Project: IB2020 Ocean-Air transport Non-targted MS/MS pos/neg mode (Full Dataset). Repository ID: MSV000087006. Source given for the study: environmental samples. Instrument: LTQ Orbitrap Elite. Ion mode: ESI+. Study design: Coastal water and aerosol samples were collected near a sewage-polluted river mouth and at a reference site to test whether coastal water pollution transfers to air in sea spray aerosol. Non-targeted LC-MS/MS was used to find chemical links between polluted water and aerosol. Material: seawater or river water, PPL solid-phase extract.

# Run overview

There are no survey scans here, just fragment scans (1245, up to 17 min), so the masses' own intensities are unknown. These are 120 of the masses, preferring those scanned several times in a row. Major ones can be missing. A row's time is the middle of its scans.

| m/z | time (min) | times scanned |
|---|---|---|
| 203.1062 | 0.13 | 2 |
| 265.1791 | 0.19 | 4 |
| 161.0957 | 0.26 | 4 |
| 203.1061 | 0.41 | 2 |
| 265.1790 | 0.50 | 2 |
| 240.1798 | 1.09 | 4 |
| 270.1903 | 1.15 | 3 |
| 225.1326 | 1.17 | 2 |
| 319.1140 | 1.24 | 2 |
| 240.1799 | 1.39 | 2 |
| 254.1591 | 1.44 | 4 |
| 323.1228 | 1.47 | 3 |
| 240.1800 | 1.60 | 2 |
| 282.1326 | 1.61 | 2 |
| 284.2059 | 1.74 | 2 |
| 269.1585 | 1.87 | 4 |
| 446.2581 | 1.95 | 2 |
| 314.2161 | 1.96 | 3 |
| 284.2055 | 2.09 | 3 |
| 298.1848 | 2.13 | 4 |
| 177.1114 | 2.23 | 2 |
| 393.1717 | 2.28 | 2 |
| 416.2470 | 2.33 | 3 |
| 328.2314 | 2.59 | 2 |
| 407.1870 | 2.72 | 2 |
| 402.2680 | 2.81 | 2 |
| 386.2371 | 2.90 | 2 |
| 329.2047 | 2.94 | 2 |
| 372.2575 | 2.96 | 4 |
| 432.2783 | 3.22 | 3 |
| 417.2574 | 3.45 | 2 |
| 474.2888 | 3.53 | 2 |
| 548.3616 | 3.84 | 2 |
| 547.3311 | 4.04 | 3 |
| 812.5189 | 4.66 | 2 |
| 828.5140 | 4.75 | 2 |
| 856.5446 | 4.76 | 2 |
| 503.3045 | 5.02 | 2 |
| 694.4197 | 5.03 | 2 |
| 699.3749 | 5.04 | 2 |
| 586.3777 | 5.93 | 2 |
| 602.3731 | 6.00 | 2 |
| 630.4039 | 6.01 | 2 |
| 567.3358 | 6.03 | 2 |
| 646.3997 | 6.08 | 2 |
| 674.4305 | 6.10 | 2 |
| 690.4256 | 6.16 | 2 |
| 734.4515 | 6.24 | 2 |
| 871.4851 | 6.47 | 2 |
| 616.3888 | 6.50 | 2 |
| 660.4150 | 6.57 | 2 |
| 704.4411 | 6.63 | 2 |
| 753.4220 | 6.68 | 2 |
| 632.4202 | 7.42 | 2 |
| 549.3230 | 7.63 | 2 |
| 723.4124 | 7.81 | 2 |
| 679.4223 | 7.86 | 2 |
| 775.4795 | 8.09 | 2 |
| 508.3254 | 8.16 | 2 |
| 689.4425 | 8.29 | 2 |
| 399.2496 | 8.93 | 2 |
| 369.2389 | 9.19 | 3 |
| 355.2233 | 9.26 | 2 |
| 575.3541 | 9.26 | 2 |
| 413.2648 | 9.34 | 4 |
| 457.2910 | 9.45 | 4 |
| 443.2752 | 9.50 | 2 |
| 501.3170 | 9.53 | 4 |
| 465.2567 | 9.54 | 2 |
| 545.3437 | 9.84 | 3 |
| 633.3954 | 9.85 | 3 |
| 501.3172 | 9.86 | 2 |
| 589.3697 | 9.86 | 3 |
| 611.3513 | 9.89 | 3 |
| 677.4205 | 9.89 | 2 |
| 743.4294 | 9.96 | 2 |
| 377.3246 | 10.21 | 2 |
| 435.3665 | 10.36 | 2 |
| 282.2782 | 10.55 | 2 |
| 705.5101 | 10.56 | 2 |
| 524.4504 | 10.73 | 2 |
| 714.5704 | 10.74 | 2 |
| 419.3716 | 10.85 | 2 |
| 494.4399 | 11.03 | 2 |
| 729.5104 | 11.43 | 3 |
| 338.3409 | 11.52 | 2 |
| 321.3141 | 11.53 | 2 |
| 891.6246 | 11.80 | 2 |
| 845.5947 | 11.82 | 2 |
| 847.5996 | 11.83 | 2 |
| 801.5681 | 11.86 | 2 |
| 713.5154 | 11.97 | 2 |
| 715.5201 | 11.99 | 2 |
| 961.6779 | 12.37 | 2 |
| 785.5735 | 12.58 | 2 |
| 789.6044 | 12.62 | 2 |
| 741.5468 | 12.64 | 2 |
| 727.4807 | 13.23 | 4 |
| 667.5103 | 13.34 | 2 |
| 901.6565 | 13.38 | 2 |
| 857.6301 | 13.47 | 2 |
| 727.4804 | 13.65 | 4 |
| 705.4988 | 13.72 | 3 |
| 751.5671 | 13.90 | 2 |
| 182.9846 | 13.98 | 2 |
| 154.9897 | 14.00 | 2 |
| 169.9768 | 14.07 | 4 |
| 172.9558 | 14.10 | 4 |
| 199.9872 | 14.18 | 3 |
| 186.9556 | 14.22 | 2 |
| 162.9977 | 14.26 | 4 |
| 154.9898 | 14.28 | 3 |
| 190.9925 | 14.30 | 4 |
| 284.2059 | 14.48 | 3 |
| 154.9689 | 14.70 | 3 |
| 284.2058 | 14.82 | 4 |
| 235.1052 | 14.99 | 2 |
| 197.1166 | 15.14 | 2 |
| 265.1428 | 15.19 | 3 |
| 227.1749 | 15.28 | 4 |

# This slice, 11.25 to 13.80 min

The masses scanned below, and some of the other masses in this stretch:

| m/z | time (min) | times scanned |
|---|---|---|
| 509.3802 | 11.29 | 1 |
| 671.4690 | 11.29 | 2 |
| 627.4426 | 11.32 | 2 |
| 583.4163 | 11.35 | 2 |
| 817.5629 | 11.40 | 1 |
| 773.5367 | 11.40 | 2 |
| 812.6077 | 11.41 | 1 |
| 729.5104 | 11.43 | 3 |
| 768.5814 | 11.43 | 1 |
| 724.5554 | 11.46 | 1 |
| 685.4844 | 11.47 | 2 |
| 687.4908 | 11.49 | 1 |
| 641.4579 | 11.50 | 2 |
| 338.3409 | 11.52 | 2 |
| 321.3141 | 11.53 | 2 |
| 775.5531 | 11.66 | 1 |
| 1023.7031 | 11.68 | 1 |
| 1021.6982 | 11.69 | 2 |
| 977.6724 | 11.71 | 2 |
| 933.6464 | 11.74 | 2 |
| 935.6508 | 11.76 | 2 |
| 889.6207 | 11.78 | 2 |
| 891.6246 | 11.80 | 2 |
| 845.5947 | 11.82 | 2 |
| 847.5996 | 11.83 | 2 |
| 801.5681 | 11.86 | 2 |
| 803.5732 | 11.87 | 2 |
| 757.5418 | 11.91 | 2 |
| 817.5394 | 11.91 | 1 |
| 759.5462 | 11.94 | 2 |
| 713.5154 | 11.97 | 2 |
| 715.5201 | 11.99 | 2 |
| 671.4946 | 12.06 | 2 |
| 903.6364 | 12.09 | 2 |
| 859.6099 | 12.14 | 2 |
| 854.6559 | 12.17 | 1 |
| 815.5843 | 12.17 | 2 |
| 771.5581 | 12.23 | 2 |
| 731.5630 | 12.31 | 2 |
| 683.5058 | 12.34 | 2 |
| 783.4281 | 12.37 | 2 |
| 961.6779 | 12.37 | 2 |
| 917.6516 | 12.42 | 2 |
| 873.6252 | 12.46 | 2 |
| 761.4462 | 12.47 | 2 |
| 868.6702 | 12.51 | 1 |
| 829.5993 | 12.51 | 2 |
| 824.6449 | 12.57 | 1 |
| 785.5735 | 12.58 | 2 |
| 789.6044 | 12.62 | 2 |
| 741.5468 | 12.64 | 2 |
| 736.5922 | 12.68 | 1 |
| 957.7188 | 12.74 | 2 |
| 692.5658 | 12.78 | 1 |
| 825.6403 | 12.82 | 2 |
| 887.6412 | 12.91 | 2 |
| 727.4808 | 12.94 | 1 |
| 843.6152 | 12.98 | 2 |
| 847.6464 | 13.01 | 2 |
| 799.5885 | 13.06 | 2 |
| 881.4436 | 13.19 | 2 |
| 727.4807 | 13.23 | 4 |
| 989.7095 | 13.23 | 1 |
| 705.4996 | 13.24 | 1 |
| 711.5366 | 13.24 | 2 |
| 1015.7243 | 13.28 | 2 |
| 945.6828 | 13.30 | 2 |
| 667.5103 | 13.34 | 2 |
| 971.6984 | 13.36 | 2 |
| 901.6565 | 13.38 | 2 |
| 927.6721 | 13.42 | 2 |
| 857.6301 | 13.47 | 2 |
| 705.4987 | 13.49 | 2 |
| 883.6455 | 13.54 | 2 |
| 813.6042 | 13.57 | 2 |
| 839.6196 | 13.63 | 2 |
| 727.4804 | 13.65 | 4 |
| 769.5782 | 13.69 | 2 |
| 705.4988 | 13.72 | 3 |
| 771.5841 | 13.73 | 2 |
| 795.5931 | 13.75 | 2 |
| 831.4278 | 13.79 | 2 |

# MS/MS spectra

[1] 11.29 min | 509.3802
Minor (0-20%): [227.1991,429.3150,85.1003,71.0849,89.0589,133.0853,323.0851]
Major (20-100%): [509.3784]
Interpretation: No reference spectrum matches. Formula candidates: C30H53O6+, score 0.39. Fragments with one fitting formula: 85.1003 C6H13+, 71.0849 C5H11+.

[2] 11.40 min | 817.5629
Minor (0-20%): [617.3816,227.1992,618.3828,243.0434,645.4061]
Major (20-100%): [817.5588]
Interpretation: [M+Na]+ of C42H82O13; probably CCCCCCCCCCCC(=O)OCCOCCOCCOCCOCCOCCOCCOCCOCCOCCOC(=O)CCCCCCCCC or a near isomer. (p = 0.71). Likely class: Glycerolipids. This ion alone may not settle the call.
Annotated peaks: 227.1992: C14H27O2+ | 617.3816: C30H58NaO11+ | 817.5588: precursor

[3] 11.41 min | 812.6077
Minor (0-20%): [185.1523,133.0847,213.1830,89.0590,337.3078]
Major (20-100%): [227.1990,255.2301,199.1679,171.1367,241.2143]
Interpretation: Appears at about the same time as scan 2, and together they fit one molecule, C42H82O13, as [M+Na]+ there and [M+NH4]+ here. [M+NH4]+ of C42H82O13; probably CCCCCCCCCCCC(=O)OCCOCCOCCOCCOCCOCCOCCOCCOCCOCCOC(=O)CCCCCCCCC or a near isomer. (p = 0.72). Likely class: Glycerolipids.
Annotated peaks: 89.0590: C4H9O2+ | 133.0847: C6H13O3+ | 171.1367: C10H19O2+ | 185.1523: C11H21O2+ | 199.1679: C12H23O2+ | 213.1830: C13H25O2+ | 227.1990: C14H27O2+ | 241.2143: C15H29O2+ | 255.2301: C16H31O2+ | 337.3078: C22H41O2+

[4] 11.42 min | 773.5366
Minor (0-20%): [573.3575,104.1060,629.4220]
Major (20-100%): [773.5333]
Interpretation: Ion formula C40H78NaO12+; adduct and structure open. This ion alone may not settle the call.

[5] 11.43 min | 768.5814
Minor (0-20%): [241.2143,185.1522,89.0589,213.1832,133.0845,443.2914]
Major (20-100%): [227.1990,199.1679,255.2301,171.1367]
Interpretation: Ion C40H82NO12+, likely [M+NH4]+ of C40H78O12; structure open. (p = 0.96). Likely class: Glycerolipids.
Candidates for C40H78O12 [M+NH4]+, with the chance of each: CCCCCCCCCCCC(=O)OCCOCCOCCOCCOCCOCCOCCOCCOCCOC(=O)CCCCCCCCC, p=0.44 | CCCCCCCCCCCCCC(=O)OCCOCCOCCOCCOCCOCCOCCOCCOCCOC(=O)CCCCCCC (in silico), p=0.08 | none of these, p=0.48
Annotated peaks: 89.0589: C4H9O2+ | 171.1367: C10H19O2+ | 185.1522: C11H21O2+ | 199.1679: C12H23O2+ | 227.1990: C14H27O2+ | 241.2143: C15H29O2+ | 255.2301: C16H31O2+

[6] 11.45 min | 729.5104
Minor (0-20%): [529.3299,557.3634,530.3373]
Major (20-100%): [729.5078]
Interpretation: [M+Na]+ of C38H74O11; a weak lead is CCCCCCCCCCCC(=O)OCCOCCOCCOCCOCCOCCOCCOCCOC(=O)CCCCCCCCC or something close to it. This ion alone may not settle the call. (p = 0.51).
Annotated peaks: 529.3299: C26H50NaO9+ | 557.3634: C28H54NaO9+ | 729.5078: precursor

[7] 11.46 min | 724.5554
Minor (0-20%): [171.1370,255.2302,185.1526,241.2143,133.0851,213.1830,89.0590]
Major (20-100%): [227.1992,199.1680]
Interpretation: Appears at about the same time as scan 6, and together they fit one molecule, C38H74O11, as [M+Na]+ there and [M+NH4]+ here. [M+NH4]+ of C38H74O11; a weak lead is CCCCCCCCCCCC(=O)OCCOCCOCCOCCOCCOCCOCCOCCOC(=O)CCCCCCCCC or something close to it. (p = 0.56).
Annotated peaks: 171.1370: C10H19O2+ | 185.1526: C11H21O2+ | 199.1680: C12H23O2+ | 227.1992: C14H27O2+ | 241.2143: C15H29O2+ | 255.2302: C16H31O2+

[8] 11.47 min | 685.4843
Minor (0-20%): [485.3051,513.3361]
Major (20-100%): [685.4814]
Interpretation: Ion C36H70NaO10+, likely [M+Na]+ of C36H70O10; structure open. (p = 0.75).
Candidates for C36H70O10 [M+Na]+, with the chance of each: CCCCCCCCCCCC(=O)OCCOCCOCCOCCOCCOCCOCCOC(=O)CCCCCCCCC, p=0.46 | none of these, p=0.54
Annotated peaks: 485.3051: C24H46NaO8+ | 513.3361: C26H50NaO8+ | 685.4814: precursor

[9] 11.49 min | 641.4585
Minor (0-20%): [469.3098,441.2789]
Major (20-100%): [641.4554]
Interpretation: Ion C34H66NaO9+, likely [M+Na]+ of C34H66O9; structure open. (p = 0.83).
Candidates for C34H66O9 [M+Na]+, with the chance of each: CCCCCCCCCCCC(=O)OCCOCCOCCOCCOCCOCCOC(=O)CCCCCCCCC, p=0.43 | none of these, p=0.57
Annotated peaks: 441.2789: C22H42NaO7+ | 469.3098: C24H46NaO7+ | 641.4554: precursor

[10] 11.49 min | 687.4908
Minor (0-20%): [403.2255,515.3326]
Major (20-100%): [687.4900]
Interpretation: Best ion formula, uncertain: C36H70NaO10+. What was isolated is the M+2 isotope of that ion.

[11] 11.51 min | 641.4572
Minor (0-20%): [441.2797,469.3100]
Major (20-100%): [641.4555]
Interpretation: Ion C34H66NaO9+, likely [M+Na]+ of C34H66O9; structure open. (p = 0.83).
Candidates for C34H66O9 [M+Na]+, with the chance of each: CCCCCCCCCCCC(=O)OCCOCCOCCOCCOCCOCCOC(=O)CCCCCCCCC, p=0.43 | none of these, p=0.57
Annotated peaks: 441.2797: C22H42NaO7+ | 469.3100: C24H46NaO7+ | 641.4555: precursor

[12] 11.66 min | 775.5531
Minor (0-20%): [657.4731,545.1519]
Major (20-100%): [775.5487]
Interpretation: Ion C40H80NaO12+, likely [M+Na]+ of C40H80O12; structure open. This ion alone may not settle the call. (p = 0.74).
Annotated peaks: 657.4731: C33H69O12+ | 775.5487: precursor

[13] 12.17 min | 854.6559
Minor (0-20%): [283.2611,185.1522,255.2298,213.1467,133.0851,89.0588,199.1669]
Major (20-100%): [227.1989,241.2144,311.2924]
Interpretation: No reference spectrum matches. No confident formula. Fragments with one fitting formula: 133.0851 C6H13O3+, 89.0588 C4H9O2+.

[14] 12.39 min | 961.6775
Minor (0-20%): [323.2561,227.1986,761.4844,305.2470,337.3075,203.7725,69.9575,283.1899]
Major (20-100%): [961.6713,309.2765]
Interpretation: Ion C50H98NaO15+, likely [M+Na]+ of C50H98O15; structure open. (p = 0.81). Likely class: Glycerolipids. This ion alone may not settle the call.
Annotated peaks: 227.1986: C14H27O2+ | 309.2765: C20H37O2+ | 323.2561: C20H35O3+ | 337.3075: C22H41O2+ | 961.6713: precursor

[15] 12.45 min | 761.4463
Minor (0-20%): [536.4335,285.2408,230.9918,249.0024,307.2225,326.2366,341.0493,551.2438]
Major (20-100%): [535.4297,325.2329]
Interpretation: Tentatively the lipid SQDG 28:0 (C37H70O12S, [M+Na]+). (p = 0.69).
Annotated peaks: 230.9918: C6H8NaO6S+ | 249.0024: C6H10NaO7S+ | 285.2408: C17H33O3+ | 307.2225: C17H32NaO3+ | 325.2329: C17H34NaO4+

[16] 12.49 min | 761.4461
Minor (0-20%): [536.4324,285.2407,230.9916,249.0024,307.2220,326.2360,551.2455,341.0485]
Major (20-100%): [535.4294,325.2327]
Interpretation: Tentatively the lipid SQDG 28:0 (C37H70O12S, [M+Na]+). (p = 0.69).
Annotated peaks: 249.0024: C6H10NaO7S+ | 285.2407: C17H33O3+ | 307.2220: C17H32NaO3+ | 325.2327: C17H34NaO4+ | 535.4294: C31H60NaO5+

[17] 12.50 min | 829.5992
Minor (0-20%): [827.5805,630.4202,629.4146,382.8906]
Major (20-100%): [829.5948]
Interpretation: Best ion formula, uncertain: C44H86NaO12+. This ion alone may not settle the call.

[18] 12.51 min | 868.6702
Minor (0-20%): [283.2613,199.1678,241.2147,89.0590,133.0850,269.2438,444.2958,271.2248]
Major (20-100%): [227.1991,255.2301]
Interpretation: Ion C46H94NO13+, likely [M+NH4]+ of C46H90O13; structure open. (p = 0.92). Likely class: Glycerolipids.
Candidates for C46H90O13 [M+NH4]+, with the chance of each: CCCCCCCCCCCCCC(=O)OCCOCCOCCOCCOCCOCCOCCOCCOCCOCCOC(=O)CCCCCCCCCCC (in silico), p=0.22 | none of these, p=0.78
Annotated peaks: 199.1678: C12H23O2+ | 227.1991: C14H27O2+ | 241.2147: C15H29O2+ | 255.2301: C16H31O2+ | 283.2613: C18H35O2+

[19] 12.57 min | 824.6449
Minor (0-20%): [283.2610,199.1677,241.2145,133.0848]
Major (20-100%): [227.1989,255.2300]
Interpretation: Best ion formula, uncertain: C44H90NO12+. (p = 0.66).
Candidates for C44H86O12 [M+NH4]+, with the chance of each: CCCCCCCCCCCCCC(=O)OCCOCCOCCOCCOCCOCCOCCOCCOCCOC(=O)CCCCCCCCCCC (in silico), p=0.22 | none of these, p=0.78
Annotated peaks: 199.1677: C12H23O2+ | 227.1989: C14H27O2+ | 241.2145: C15H29O2+ | 255.2300: C16H31O2+ | 283.2610: C18H35O2+

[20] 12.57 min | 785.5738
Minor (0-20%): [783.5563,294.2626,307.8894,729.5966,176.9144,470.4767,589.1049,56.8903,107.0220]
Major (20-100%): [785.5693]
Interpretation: Best ion formula, uncertain: C42H82NaO11+. This ion alone may not settle the call.

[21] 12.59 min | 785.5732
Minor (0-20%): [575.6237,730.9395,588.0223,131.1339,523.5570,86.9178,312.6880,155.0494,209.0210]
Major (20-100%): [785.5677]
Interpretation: Best ion formula, uncertain: C42H82NaO11+. This ion alone may not settle the call.

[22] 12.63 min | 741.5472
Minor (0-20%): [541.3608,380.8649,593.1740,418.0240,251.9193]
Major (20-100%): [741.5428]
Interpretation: Best ion formula, uncertain: C40H78NaO10+. This ion alone may not settle the call.

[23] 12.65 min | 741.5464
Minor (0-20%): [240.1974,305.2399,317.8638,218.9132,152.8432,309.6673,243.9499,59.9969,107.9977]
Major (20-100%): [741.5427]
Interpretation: Best ion formula, uncertain: C40H78NaO10+. This ion alone may not settle the call.

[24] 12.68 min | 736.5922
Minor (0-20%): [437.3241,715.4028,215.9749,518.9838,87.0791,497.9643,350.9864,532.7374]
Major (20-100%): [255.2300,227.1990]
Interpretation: Ion C40H82NO10+, likely [M+NH4]+ of C40H78O10; structure open. (p = 0.86). Likely class: Glycerolipids. This scan alone may not settle the call.
Candidates for C40H78O10 [M+NH4]+, with the chance of each: CCCCCCCCCCCCCC(=O)OCCOCCOCCOCCOCCOCCOCCOC(=O)CCCCCCCCCCC (in silico), p=0.15 | none of these, p=0.85
Annotated peaks: 227.1990: C14H27O2+ | 255.2300: C16H31O2+

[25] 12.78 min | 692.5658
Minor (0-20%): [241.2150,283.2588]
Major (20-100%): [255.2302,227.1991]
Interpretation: Ion C38H78NO9+, likely [M+NH4]+ of C38H74O9; structure open. (p = 0.90).
Candidates for C38H74O9 [M+NH4]+, with the chance of each: CCCCCCCCCCCCCC(=O)OCCOCCOCCOCCOCCOCCOC(=O)CCCCCCCCCCC (in silico), p=0.22 | none of these, p=0.78
Annotated peaks: 227.1991: C14H27O2+ | 255.2302: C16H31O2+

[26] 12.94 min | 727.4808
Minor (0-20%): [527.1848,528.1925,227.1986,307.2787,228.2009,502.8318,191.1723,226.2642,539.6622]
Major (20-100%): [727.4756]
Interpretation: Best ion formula, uncertain: C45H69NaO4P+. This ion alone may not settle the call.

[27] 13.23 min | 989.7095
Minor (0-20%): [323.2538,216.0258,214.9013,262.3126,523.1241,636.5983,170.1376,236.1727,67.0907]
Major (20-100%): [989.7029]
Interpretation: Best ion formula, uncertain: C52H102NaO15+. This ion alone may not settle the call.

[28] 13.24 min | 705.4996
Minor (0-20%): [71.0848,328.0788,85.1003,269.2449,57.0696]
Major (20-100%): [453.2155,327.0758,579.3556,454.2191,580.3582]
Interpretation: Best ion formula, uncertain: C45H70O4P+. (p = 0.67).
Candidates for C45H69O4P [M+H]+, with the chance of each: tris(2-nonylphenyl) phosphate, CCCCCCCCCc1ccccc1OP(=O)(Oc1ccccc1CCCCCCCCC)Oc1ccccc1CCCCCCCCC, p=0.09 | tris[2-(7-methyloctyl)phenyl] phosphate, CC(C)CCCCCCc1ccccc1OP(=O)(Oc1ccccc1CCCCCCC(C)C)Oc1ccccc1CCCCCCC(C)C, p=0.07 | tris(4-nonylphenyl) phosphate, CCCCCCCCCc1ccc(OP(=O)(Oc2ccc(CCCCCCCCC)cc2)Oc2ccc(CCCCCCCCC)cc2)cc1, p=0.07 | CCCCCCC(C)(C)c1ccc(OP(=O)(Oc2ccc(C(C)(C)CCCCCC)cc2)Oc2ccc(C(C)(C)CCCCCC)cc2)cc1 (in silico), p=0.04 | none of these, p=0.73
Annotated peaks: 71.0848: C5H11+ | 85.1003: C6H13+ | 327.0758: C18H16O4P+ | 453.2155: C27H34O4P+ | 579.3556: C36H52O4P+

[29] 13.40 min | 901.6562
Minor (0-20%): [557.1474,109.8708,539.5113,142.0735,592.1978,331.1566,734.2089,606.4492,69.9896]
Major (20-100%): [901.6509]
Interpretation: Best ion formula, uncertain: C48H94NaO13+. This ion alone may not settle the call.

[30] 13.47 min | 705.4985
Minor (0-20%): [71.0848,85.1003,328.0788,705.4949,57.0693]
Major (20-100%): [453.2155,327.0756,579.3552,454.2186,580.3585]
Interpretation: Ion C45H70O4P+, likely [M+H]+ of C45H69O4P; structure open. (p = 0.72).
Candidates for C45H69O4P [M+H]+, with the chance of each: tris(4-nonylphenyl) phosphate, CCCCCCCCCc1ccc(OP(=O)(Oc2ccc(CCCCCCCCC)cc2)Oc2ccc(CCCCCCCCC)cc2)cc1, p=0.09 | tris(2-nonylphenyl) phosphate, CCCCCCCCCc1ccccc1OP(=O)(Oc1ccccc1CCCCCCCCC)Oc1ccccc1CCCCCCCCC, p=0.08 | tris[2-(7-methyloctyl)phenyl] phosphate, CC(C)CCCCCCc1ccccc1OP(=O)(Oc1ccccc1CCCCCCC(C)C)Oc1ccccc1CCCCCCC(C)C, p=0.04 | none of these, p=0.79
Annotated peaks: 71.0848: C5H11+ | 85.1003: C6H13+ | 327.0756: C18H16O4P+ | 453.2155: C27H34O4P+ | 579.3552: C36H52O4P+ | 705.4949: precursor

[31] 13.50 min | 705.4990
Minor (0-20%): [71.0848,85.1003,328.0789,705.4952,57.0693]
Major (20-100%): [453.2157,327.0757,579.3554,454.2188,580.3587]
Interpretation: Ion C45H70O4P+, likely [M+H]+ of C45H69O4P; structure open. (p = 0.72). Likely class: Organic phosphoric acids and derivatives.
Candidates for C45H69O4P [M+H]+, with the chance of each: tris(4-nonylphenyl) phosphate, CCCCCCCCCc1ccc(OP(=O)(Oc2ccc(CCCCCCCCC)cc2)Oc2ccc(CCCCCCCCC)cc2)cc1, p=0.09 | tris(2-nonylphenyl) phosphate, CCCCCCCCCc1ccccc1OP(=O)(Oc1ccccc1CCCCCCCCC)Oc1ccccc1CCCCCCCCC, p=0.08 | tris[2-(7-methyloctyl)phenyl] phosphate, CC(C)CCCCCCc1ccccc1OP(=O)(Oc1ccccc1CCCCCCC(C)C)Oc1ccccc1CCCCCCC(C)C, p=0.04 | none of these, p=0.79
Annotated peaks: 71.0848: C5H11+ | 85.1003: C6H13+ | 327.0757: C18H16O4P+ | 453.2157: C27H34O4P+ | 579.3554: C36H52O4P+ | 705.4952: precursor

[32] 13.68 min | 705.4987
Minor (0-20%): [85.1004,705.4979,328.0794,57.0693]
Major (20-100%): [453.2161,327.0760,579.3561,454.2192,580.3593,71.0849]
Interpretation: Ion C45H70O4P+, likely [M+H]+ of C45H69O4P; structure open. (p = 0.72). Likely class: Organic phosphoric acids and derivatives.
Candidates for C45H69O4P [M+H]+, with the chance of each: tris(4-nonylphenyl) phosphate, CCCCCCCCCc1ccc(OP(=O)(Oc2ccc(CCCCCCCCC)cc2)Oc2ccc(CCCCCCCCC)cc2)cc1, p=0.09 | tris(2-nonylphenyl) phosphate, CCCCCCCCCc1ccccc1OP(=O)(Oc1ccccc1CCCCCCCCC)Oc1ccccc1CCCCCCCCC, p=0.08 | tris[2-(7-methyloctyl)phenyl] phosphate, CC(C)CCCCCCc1ccccc1OP(=O)(Oc1ccccc1CCCCCCC(C)C)Oc1ccccc1CCCCCCC(C)C, p=0.04 | none of these, p=0.79
Annotated peaks: 57.0693: C4H9+ | 71.0849: C5H11+ | 85.1004: C6H13+ | 327.0760: C18H16O4P+ | 453.2161: C27H34O4P+ | 579.3561: C36H52O4P+ | 705.4979: precursor

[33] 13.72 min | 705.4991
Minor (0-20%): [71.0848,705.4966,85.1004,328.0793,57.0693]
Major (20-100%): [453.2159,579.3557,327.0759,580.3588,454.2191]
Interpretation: Ion C45H70O4P+, likely [M+H]+ of C45H69O4P; structure open. (p = 0.72).
Candidates for C45H69O4P [M+H]+, with the chance of each: tris(4-nonylphenyl) phosphate, CCCCCCCCCc1ccc(OP(=O)(Oc2ccc(CCCCCCCCC)cc2)Oc2ccc(CCCCCCCCC)cc2)cc1, p=0.09 | tris(2-nonylphenyl) phosphate, CCCCCCCCCc1ccccc1OP(=O)(Oc1ccccc1CCCCCCCCC)Oc1ccccc1CCCCCCCCC, p=0.08 | tris[2-(7-methyloctyl)phenyl] phosphate, CC(C)CCCCCCc1ccccc1OP(=O)(Oc1ccccc1CCCCCCC(C)C)Oc1ccccc1CCCCCCC(C)C, p=0.04 | none of these, p=0.79
Annotated peaks: 57.0693: C4H9+ | 71.0848: C5H11+ | 85.1004: C6H13+ | 327.0759: C18H16O4P+ | 453.2159: C27H34O4P+ | 579.3557: C36H52O4P+ | 705.4966: precursor

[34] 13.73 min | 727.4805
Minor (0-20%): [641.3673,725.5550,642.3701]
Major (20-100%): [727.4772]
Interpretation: Appears at about the same time as scan 32, and the two masses fit one molecule, C45H69O4P, as [M+H]+ there and [M+Na]+ here. The ion is then C45H69NaO4P+.

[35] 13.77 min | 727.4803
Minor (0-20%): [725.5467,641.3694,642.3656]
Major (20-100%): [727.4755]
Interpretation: Elutes with scan 32, and the two masses fit one molecule, C45H69O4P, as [M+H]+ there and [M+Na]+ here. That would make the ion C45H69NaO4P+.

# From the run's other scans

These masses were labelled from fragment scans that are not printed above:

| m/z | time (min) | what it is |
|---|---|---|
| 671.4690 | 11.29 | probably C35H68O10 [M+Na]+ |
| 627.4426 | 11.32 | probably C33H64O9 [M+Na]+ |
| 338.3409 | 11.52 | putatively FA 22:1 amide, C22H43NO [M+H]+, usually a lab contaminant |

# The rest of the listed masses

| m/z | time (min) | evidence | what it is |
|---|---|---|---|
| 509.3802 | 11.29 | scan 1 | unknown |
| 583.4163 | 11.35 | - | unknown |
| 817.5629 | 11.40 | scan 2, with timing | probably [M+Na]+ of the molecule that gives 812.6077 (C42H82O13), usually a lab contaminant |
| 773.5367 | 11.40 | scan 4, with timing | probably [M+Na]+ of the molecule that gives 768.5814 (C40H78O12) |
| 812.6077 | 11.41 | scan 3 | likely CCCCCCCCCCCC(=O)OCCOCCOCCOCCOCCOCCOCCOCCOCCOCCOC(=O)CCCCCCCCC or an isomer, C42H82O13 [M+NH4]+, usually a lab contaminant |
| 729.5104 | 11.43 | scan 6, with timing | probably [M+Na]+ of the molecule that gives 724.5554 (C38H74O11), usually a lab contaminant |
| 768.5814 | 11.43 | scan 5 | probably C40H78O12 [M+NH4]+ |
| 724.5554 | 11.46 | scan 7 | tentatively CCCCCCCCCCCC(=O)OCCOCCOCCOCCOCCOCCOCCOCCOC(=O)CCCCCCCCC or an isomer, C38H74O11 [M+NH4]+, usually a lab contaminant |
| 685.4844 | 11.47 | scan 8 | probably C36H70O10 [M+Na]+ |
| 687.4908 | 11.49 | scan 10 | perhaps an isotope peak of C36H70NaO10+ |
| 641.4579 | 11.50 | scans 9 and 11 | probably C34H66O9 [M+Na]+ |
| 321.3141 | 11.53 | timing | probably [M+H-NH3]+ of the molecule that gives 338.3409 (putatively FA 22:1 amide), usually a lab contaminant |
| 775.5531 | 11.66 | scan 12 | probably C40H80O12 [M+Na]+ |
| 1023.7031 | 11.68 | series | likely a PEG-type polymer or detergent, one of a series 44.026 Da apart in neutral mass |
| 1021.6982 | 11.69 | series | likely a PEG-type polymer or detergent, one of a series 44.026 Da apart in neutral mass |
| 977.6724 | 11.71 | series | likely a PEG-type polymer or detergent, one of a series 44.026 Da apart in neutral mass |
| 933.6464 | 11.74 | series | likely a PEG-type polymer or detergent, one of a series 44.026 Da apart in neutral mass |
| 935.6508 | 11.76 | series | likely a PEG-type polymer or detergent, one of a series 44.026 Da apart in neutral mass |
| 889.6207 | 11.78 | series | likely a PEG-type polymer or detergent, one of a series 44.026 Da apart in neutral mass |
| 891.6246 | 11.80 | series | likely a PEG-type polymer or detergent, one of a series 44.026 Da apart in neutral mass |
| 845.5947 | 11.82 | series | likely a PEG-type polymer or detergent, one of a series 44.026 Da apart in neutral mass |
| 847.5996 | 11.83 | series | likely a PEG-type polymer or detergent, one of a series 44.026 Da apart in neutral mass |
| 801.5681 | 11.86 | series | likely a PEG-type polymer or detergent, one of a series 44.026 Da apart in neutral mass |
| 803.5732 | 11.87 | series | likely a PEG-type polymer or detergent, one of a series 44.026 Da apart in neutral mass |
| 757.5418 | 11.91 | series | likely a PEG-type polymer or detergent, one of a series 44.026 Da apart in neutral mass |
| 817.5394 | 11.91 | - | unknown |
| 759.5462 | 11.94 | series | likely a PEG-type polymer or detergent, one of a series 44.026 Da apart in neutral mass |
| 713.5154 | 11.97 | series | likely a PEG-type polymer or detergent, one of a series 44.026 Da apart in neutral mass |
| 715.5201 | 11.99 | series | likely a PEG-type polymer or detergent, one of a series 44.026 Da apart in neutral mass |
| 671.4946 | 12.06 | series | likely a PEG-type polymer or detergent, one of a series 44.026 Da apart in neutral mass |
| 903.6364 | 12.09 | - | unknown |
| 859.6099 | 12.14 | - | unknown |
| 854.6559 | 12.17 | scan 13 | unknown |
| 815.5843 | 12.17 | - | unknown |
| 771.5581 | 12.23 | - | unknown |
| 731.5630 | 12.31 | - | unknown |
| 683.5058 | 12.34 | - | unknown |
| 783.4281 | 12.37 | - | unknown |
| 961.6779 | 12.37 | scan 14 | probably C50H98O15 [M+Na]+, in a PEG-type series, so probably a contaminant |
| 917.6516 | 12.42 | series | likely a PEG-type polymer or detergent, one of a series 44.026 Da apart in neutral mass |
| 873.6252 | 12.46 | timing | probably [M+Na]+ of the molecule that gives 868.6702 (C46H90O13) |
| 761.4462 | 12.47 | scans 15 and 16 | tentatively SQDG 28:0, C37H70O12S [M+Na]+ |
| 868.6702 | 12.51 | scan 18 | probably C46H90O13 [M+NH4]+ |
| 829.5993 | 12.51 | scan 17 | tentatively C44H86NaO12+, in a PEG-type series, so probably a contaminant |
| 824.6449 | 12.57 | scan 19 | tentatively C44H90NO12+ |
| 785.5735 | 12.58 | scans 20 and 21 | tentatively C42H82NaO11+, in a PEG-type series, so probably a contaminant |
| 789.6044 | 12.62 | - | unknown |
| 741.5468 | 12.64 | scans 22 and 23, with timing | probably [M+Na]+ of the molecule that gives 736.5922 (C40H78O10) |
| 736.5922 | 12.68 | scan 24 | probably C40H78O10 [M+NH4]+ |
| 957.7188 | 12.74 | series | likely a PEG-type polymer or detergent, one of a series 44.026 Da apart in neutral mass |
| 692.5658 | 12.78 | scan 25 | probably C38H74O9 [M+NH4]+ |
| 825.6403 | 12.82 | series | likely a PEG-type polymer or detergent, one of a series 44.026 Da apart in neutral mass |
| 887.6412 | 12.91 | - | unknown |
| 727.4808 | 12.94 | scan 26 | tentatively C45H69NaO4P+ |
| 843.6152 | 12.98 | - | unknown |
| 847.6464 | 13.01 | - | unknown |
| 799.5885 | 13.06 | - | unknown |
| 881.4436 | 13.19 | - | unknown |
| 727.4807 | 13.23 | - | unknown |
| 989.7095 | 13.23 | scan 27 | tentatively C52H102NaO15+ |
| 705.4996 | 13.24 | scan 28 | tentatively C45H70O4P+ |
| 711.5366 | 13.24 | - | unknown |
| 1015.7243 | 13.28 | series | likely a PEG-type polymer or detergent, one of a series 44.026 Da apart in neutral mass |
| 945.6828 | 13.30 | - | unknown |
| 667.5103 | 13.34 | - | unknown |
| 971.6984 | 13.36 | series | likely a PEG-type polymer or detergent, one of a series 44.026 Da apart in neutral mass |
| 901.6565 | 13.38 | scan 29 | tentatively C48H94NaO13+ |
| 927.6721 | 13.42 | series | likely a PEG-type polymer or detergent, one of a series 44.026 Da apart in neutral mass |
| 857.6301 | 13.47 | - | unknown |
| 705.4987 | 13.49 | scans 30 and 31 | probably C45H69O4P [M+H]+ |
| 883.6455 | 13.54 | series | likely a PEG-type polymer or detergent, one of a series 44.026 Da apart in neutral mass |
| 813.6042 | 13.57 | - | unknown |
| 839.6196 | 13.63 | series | likely a PEG-type polymer or detergent, one of a series 44.026 Da apart in neutral mass |
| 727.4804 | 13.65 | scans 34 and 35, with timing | probably [M+Na]+ of the molecule that gives 705.4988 (C45H69O4P) |
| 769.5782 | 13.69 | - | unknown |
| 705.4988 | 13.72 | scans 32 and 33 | probably C45H69O4P [M+H]+ |
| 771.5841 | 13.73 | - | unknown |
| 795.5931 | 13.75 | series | likely a PEG-type polymer or detergent, one of a series 44.026 Da apart in neutral mass |
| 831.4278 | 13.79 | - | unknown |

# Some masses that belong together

- At 11.41 min, 2 masses probably come from one molecule, likely CCCCCCCCCCCC(=O)OCCOCCOCCOCCOCCOCCOCCOCCOCCOCCOC(=O)CCCCCCCCC or an isomer (C42H82O13), usually a lab contaminant: 812.6077 [M+NH4]+ and 817.5629 [M+Na]+.
- At 11.43 min, 2 masses probably come from one molecule, C40H78O12: 768.5814 [M+NH4]+ and 773.5367 [M+Na]+.
- At 11.46 min, 2 masses probably come from one molecule, tentatively CCCCCCCCCCCC(=O)OCCOCCOCCOCCOCCOCCOCCOCCOC(=O)CCCCCCCCC or an isomer (C38H74O11), usually a lab contaminant: 724.5554 [M+NH4]+ and 729.5104 [M+Na]+.
- At 11.52 min, 2 masses probably come from one molecule, putatively FA 22:1 amide (C22H43NO), usually a lab contaminant: 338.3409 [M+H]+ and 321.3141 [M+H-NH3]+.
- At 12.51 min, 2 masses probably come from one molecule, C46H90O13: 868.6702 [M+NH4]+ and 873.6252 [M+Na]+.
- At 12.68 min, 2 masses probably come from one molecule, C40H78O10: 736.5922 [M+NH4]+ and 741.5468 [M+Na]+.
- At 13.72 min, 2 masses probably come from one molecule, C45H69O4P: 705.4988 [M+H]+ and 727.4804 [M+Na]+.